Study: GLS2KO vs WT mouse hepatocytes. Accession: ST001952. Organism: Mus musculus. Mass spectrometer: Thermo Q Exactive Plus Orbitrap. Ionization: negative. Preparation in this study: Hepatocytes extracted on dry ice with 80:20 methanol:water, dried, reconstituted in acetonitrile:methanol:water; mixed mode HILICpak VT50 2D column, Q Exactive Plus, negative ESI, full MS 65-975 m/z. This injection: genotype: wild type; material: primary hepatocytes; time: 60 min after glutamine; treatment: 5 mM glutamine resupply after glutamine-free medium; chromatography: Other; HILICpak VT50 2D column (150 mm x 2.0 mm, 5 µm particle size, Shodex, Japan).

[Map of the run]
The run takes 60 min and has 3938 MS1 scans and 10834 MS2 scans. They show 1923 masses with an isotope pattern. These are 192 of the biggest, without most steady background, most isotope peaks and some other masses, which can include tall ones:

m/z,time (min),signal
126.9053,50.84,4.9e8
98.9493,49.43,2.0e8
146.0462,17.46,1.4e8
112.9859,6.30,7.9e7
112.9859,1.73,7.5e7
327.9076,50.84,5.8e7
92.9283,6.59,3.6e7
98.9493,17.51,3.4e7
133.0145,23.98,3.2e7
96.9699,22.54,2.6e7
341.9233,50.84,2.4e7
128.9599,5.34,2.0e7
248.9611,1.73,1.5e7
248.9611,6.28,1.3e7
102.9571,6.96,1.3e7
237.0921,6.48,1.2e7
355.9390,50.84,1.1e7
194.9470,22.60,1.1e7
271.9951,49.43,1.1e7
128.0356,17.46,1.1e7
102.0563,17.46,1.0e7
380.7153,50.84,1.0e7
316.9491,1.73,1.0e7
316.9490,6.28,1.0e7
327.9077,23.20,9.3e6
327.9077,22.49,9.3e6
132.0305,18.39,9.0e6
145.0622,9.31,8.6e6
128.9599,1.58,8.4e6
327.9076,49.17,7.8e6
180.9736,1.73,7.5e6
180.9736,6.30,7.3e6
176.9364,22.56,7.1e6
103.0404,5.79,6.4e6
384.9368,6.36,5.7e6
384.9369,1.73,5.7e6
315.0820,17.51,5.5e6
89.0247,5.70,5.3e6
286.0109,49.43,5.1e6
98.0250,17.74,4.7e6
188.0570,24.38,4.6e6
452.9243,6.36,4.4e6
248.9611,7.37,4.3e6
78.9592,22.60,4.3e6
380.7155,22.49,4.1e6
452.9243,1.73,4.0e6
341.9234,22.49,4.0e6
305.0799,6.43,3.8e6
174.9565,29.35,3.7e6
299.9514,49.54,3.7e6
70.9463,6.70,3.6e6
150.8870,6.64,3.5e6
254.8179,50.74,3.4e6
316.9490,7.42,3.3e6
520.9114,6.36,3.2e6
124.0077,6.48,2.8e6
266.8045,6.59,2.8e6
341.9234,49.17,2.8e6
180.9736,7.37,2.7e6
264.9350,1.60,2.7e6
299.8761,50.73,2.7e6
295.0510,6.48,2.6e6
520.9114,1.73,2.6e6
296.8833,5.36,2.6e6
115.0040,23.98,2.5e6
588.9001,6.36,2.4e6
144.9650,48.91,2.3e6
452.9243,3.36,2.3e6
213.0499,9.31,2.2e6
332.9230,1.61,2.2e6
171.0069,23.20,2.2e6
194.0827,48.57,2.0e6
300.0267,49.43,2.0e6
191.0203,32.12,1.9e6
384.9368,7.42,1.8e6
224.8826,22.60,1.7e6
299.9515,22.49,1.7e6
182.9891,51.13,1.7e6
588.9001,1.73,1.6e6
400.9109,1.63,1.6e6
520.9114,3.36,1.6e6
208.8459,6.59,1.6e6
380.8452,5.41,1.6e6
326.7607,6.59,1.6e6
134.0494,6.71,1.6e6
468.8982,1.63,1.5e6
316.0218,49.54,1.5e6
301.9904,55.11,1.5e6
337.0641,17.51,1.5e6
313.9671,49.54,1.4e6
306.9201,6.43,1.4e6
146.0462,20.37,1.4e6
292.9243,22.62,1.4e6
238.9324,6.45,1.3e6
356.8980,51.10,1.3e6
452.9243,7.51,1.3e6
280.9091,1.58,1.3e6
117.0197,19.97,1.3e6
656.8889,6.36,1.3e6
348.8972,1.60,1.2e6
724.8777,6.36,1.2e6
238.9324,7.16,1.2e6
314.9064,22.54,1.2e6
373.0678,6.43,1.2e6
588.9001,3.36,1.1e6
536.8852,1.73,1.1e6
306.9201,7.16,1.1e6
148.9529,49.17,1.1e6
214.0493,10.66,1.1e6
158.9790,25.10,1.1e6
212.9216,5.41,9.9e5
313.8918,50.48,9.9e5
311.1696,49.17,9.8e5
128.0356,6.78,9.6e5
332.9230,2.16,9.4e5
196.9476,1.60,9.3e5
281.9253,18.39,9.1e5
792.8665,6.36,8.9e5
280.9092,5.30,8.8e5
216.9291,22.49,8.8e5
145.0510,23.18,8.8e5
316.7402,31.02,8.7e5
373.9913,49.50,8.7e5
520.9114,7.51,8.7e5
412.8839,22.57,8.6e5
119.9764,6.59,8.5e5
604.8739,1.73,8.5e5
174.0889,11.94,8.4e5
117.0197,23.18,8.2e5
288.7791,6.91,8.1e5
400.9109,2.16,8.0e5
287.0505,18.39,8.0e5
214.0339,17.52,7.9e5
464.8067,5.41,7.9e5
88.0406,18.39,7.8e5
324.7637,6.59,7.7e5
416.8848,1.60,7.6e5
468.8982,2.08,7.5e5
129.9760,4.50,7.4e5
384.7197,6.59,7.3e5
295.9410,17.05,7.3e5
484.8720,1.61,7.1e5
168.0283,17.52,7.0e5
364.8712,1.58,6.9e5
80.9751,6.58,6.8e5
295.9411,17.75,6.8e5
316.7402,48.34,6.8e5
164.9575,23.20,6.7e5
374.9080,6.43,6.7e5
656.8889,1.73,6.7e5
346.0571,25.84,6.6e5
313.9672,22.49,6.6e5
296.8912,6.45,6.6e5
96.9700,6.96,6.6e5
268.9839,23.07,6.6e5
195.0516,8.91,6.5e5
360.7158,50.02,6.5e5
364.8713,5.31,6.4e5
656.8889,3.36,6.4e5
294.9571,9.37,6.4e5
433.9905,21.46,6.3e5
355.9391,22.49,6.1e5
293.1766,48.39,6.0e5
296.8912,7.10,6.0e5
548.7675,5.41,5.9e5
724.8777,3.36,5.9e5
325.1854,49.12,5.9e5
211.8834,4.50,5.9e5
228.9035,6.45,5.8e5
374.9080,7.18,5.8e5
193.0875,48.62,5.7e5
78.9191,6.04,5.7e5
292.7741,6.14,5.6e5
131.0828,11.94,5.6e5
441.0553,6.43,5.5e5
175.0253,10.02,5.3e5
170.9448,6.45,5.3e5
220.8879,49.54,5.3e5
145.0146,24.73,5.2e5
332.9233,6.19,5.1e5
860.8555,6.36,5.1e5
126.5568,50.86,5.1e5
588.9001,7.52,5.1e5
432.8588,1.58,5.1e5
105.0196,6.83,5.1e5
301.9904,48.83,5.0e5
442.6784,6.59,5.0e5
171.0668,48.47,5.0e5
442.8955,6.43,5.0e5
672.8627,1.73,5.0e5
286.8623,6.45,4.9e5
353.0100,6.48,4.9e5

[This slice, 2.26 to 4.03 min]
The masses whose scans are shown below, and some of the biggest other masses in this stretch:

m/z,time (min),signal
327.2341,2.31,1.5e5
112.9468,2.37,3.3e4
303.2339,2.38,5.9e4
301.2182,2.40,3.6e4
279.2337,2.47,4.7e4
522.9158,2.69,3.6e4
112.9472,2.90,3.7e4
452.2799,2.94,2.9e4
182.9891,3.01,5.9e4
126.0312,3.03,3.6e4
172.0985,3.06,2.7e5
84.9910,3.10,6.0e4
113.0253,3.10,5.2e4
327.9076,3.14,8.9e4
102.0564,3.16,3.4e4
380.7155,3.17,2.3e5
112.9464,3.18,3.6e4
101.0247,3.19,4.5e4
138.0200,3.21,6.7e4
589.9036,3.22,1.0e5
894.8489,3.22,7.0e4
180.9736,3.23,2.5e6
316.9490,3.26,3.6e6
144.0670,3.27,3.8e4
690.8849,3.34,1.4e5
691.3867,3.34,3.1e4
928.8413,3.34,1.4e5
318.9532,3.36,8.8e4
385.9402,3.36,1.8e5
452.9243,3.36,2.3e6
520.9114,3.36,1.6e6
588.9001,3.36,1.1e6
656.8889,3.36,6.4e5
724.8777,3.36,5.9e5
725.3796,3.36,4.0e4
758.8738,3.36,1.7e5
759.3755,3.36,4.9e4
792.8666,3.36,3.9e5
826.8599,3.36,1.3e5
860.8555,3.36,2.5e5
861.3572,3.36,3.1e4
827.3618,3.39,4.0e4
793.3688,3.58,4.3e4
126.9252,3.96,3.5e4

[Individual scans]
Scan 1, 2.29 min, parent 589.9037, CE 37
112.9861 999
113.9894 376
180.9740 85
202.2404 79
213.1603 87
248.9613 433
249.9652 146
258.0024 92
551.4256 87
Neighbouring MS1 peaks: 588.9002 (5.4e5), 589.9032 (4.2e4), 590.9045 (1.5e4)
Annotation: Reads as inorganic or metal-containing ion. Confidence 0.80.

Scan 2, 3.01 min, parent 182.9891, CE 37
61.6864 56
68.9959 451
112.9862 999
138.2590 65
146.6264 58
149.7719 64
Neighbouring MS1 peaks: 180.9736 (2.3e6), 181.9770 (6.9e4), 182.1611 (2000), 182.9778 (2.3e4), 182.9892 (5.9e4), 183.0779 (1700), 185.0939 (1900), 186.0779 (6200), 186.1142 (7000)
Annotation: The ion is C3HF6O2-. Confidence 0.99. Class: Organooxygen compounds.
Assigned peaks: 68.9959 CF3-; 112.9862 C2F3O2- (CHF3 lost)

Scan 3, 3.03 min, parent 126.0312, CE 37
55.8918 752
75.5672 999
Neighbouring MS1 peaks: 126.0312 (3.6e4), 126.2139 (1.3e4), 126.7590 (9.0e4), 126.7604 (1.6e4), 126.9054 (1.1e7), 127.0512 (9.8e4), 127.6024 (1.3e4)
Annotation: Ion formula probably C4H4N3O2-. Another ion of the same compound would help confirm this. Much of the strong signal is not assigned to this ion.

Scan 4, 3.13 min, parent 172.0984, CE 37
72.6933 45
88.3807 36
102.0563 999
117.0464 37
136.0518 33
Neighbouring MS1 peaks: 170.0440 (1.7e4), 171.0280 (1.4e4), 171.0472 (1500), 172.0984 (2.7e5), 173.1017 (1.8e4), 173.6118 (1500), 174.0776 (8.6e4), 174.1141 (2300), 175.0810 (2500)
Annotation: C8H14NO3-; most likely C8H15NO3 as [M-H]-. No structure assigned. Confidence 0.93.
Assigned peaks: 102.0563 C4H8NO2- (C4H6O lost)

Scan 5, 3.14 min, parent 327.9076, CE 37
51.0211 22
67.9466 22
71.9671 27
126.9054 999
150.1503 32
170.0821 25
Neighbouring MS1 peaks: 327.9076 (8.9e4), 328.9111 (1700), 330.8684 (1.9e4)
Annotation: Reads as inorganic or metal-containing ion. Confidence 0.65.

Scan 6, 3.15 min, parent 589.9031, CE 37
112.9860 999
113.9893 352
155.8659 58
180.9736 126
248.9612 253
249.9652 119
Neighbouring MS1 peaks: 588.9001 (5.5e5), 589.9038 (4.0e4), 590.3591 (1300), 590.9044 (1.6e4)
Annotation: Reads as inorganic or metal-containing ion. Confidence 0.80.

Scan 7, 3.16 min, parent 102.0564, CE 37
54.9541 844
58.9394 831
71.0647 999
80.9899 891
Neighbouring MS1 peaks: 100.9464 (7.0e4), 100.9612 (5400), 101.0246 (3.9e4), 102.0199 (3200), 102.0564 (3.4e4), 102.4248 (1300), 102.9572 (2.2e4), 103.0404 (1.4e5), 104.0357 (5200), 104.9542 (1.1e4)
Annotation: The ion is C4H8NO2-. Much of the strong signal is not assigned to this ion.

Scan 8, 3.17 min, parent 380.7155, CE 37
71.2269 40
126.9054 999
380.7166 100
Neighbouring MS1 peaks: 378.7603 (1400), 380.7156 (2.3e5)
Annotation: Reads as inorganic or metal-containing ion. This scan alone may not settle the call. Confidence 0.78.

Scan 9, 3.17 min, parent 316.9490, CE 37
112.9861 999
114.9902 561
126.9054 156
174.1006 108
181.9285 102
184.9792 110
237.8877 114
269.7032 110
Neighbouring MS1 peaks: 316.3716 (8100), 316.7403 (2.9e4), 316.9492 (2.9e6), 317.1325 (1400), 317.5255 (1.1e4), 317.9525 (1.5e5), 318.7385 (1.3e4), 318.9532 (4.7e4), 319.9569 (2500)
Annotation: Reads as inorganic or metal-containing ion. This scan alone may not settle the call. Confidence 0.78.

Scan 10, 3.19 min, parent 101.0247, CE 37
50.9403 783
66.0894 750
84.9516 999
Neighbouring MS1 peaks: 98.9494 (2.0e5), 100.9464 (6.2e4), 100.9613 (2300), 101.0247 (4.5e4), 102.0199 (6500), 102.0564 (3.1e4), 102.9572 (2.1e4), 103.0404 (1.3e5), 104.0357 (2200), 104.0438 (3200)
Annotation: The ion is C4H5O3-. The spectrum may be mixed.

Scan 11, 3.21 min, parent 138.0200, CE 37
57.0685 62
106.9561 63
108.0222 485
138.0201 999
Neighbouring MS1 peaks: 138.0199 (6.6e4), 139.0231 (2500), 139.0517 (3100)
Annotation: C6H4NO3-; most likely C6H5NO3 as [M-H]-. No structure assigned.

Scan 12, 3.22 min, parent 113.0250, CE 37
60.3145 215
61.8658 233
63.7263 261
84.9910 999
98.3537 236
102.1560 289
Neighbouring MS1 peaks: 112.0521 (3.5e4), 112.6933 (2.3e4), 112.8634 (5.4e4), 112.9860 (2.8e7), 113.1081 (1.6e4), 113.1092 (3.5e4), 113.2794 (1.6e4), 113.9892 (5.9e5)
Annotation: The ion is C5H5O3-. This scan alone may not settle the call. Much of the strong signal is not assigned to this ion. The spectrum may be mixed.

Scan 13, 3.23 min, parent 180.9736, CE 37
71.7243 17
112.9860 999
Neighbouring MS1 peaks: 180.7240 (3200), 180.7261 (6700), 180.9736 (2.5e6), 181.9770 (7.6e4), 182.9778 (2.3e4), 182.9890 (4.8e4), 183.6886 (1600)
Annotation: C3HF3NaO4-; most likely C2HF3O2 as [M-H+HCOONa]-. No structure assigned. Another ion of the same compound would help confirm this. Confidence 0.74.
Assigned peaks: 112.9860 C2F3O2- (CHNaO2 lost)

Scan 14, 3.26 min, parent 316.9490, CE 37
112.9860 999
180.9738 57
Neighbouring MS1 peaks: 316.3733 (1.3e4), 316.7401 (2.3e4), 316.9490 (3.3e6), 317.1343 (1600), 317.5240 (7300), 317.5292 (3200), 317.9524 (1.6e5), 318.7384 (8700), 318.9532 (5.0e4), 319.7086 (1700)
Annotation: Reads as salt cluster ion (C5HO6F6Na2-). Confidence 0.95.

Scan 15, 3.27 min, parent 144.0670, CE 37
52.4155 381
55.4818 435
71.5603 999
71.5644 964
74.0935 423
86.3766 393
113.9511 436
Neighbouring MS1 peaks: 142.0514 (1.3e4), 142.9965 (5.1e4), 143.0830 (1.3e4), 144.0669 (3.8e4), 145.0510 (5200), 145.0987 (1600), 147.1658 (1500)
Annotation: The ion is C6H10NO3-. This scan alone may not settle the call. Much of the strong signal is not assigned to this ion.

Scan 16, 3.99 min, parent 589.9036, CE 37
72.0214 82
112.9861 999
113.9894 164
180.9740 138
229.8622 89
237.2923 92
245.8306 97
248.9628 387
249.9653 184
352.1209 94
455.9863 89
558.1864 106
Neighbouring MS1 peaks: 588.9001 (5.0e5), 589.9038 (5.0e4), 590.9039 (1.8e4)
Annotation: Reads as inorganic or metal-containing ion. Confidence 0.80.

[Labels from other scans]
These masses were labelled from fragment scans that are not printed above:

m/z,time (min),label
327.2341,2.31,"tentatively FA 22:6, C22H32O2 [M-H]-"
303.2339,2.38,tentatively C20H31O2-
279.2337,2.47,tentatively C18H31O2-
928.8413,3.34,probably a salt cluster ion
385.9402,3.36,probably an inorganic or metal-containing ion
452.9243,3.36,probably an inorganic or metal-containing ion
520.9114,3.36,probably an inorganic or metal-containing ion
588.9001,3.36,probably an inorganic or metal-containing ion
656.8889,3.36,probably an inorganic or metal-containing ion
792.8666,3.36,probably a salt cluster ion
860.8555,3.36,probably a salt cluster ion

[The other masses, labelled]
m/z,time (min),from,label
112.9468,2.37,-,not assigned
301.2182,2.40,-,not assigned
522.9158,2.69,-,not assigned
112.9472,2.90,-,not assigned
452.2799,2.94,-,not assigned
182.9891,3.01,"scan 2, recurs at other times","C3HF6O2- (perhaps background, or a peak's tail)"
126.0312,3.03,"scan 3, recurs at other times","tentatively C4H4N3O2- (the spectrum may be mixed) (perhaps background, or a peak's tail)"
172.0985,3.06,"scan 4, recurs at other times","probably C8H15NO3 [M-H]- (perhaps background, or a peak's tail)"
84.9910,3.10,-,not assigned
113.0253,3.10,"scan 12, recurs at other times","probably C5H5O3- (the spectrum may be mixed) (perhaps background, or a peak's tail)"
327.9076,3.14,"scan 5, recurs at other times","probably an inorganic or metal-containing ion (perhaps background, or a peak's tail)"
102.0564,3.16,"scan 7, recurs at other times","probably C4H8NO2- (the spectrum may be mixed) (perhaps background, or a peak's tail)"
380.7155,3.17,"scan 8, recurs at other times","probably an inorganic or metal-containing ion (perhaps background, or a peak's tail)"
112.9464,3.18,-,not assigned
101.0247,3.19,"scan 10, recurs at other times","probably C4H5O3- (the spectrum may be mixed) (perhaps background, or a peak's tail)"
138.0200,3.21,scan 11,probably C6H5NO3 [M-H]-
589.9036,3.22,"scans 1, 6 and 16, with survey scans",probably an isotope peak of 588.9001
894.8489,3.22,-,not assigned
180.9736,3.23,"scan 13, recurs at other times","probably C2HF3O2 [M-H+HCOONa]- (perhaps background, or a peak's tail)"
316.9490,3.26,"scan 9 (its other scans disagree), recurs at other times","probably an inorganic or metal-containing ion (perhaps background, or a peak's tail)"
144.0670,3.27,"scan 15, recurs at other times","probably C6H10NO3- (the spectrum may be mixed) (perhaps background, or a peak's tail)"
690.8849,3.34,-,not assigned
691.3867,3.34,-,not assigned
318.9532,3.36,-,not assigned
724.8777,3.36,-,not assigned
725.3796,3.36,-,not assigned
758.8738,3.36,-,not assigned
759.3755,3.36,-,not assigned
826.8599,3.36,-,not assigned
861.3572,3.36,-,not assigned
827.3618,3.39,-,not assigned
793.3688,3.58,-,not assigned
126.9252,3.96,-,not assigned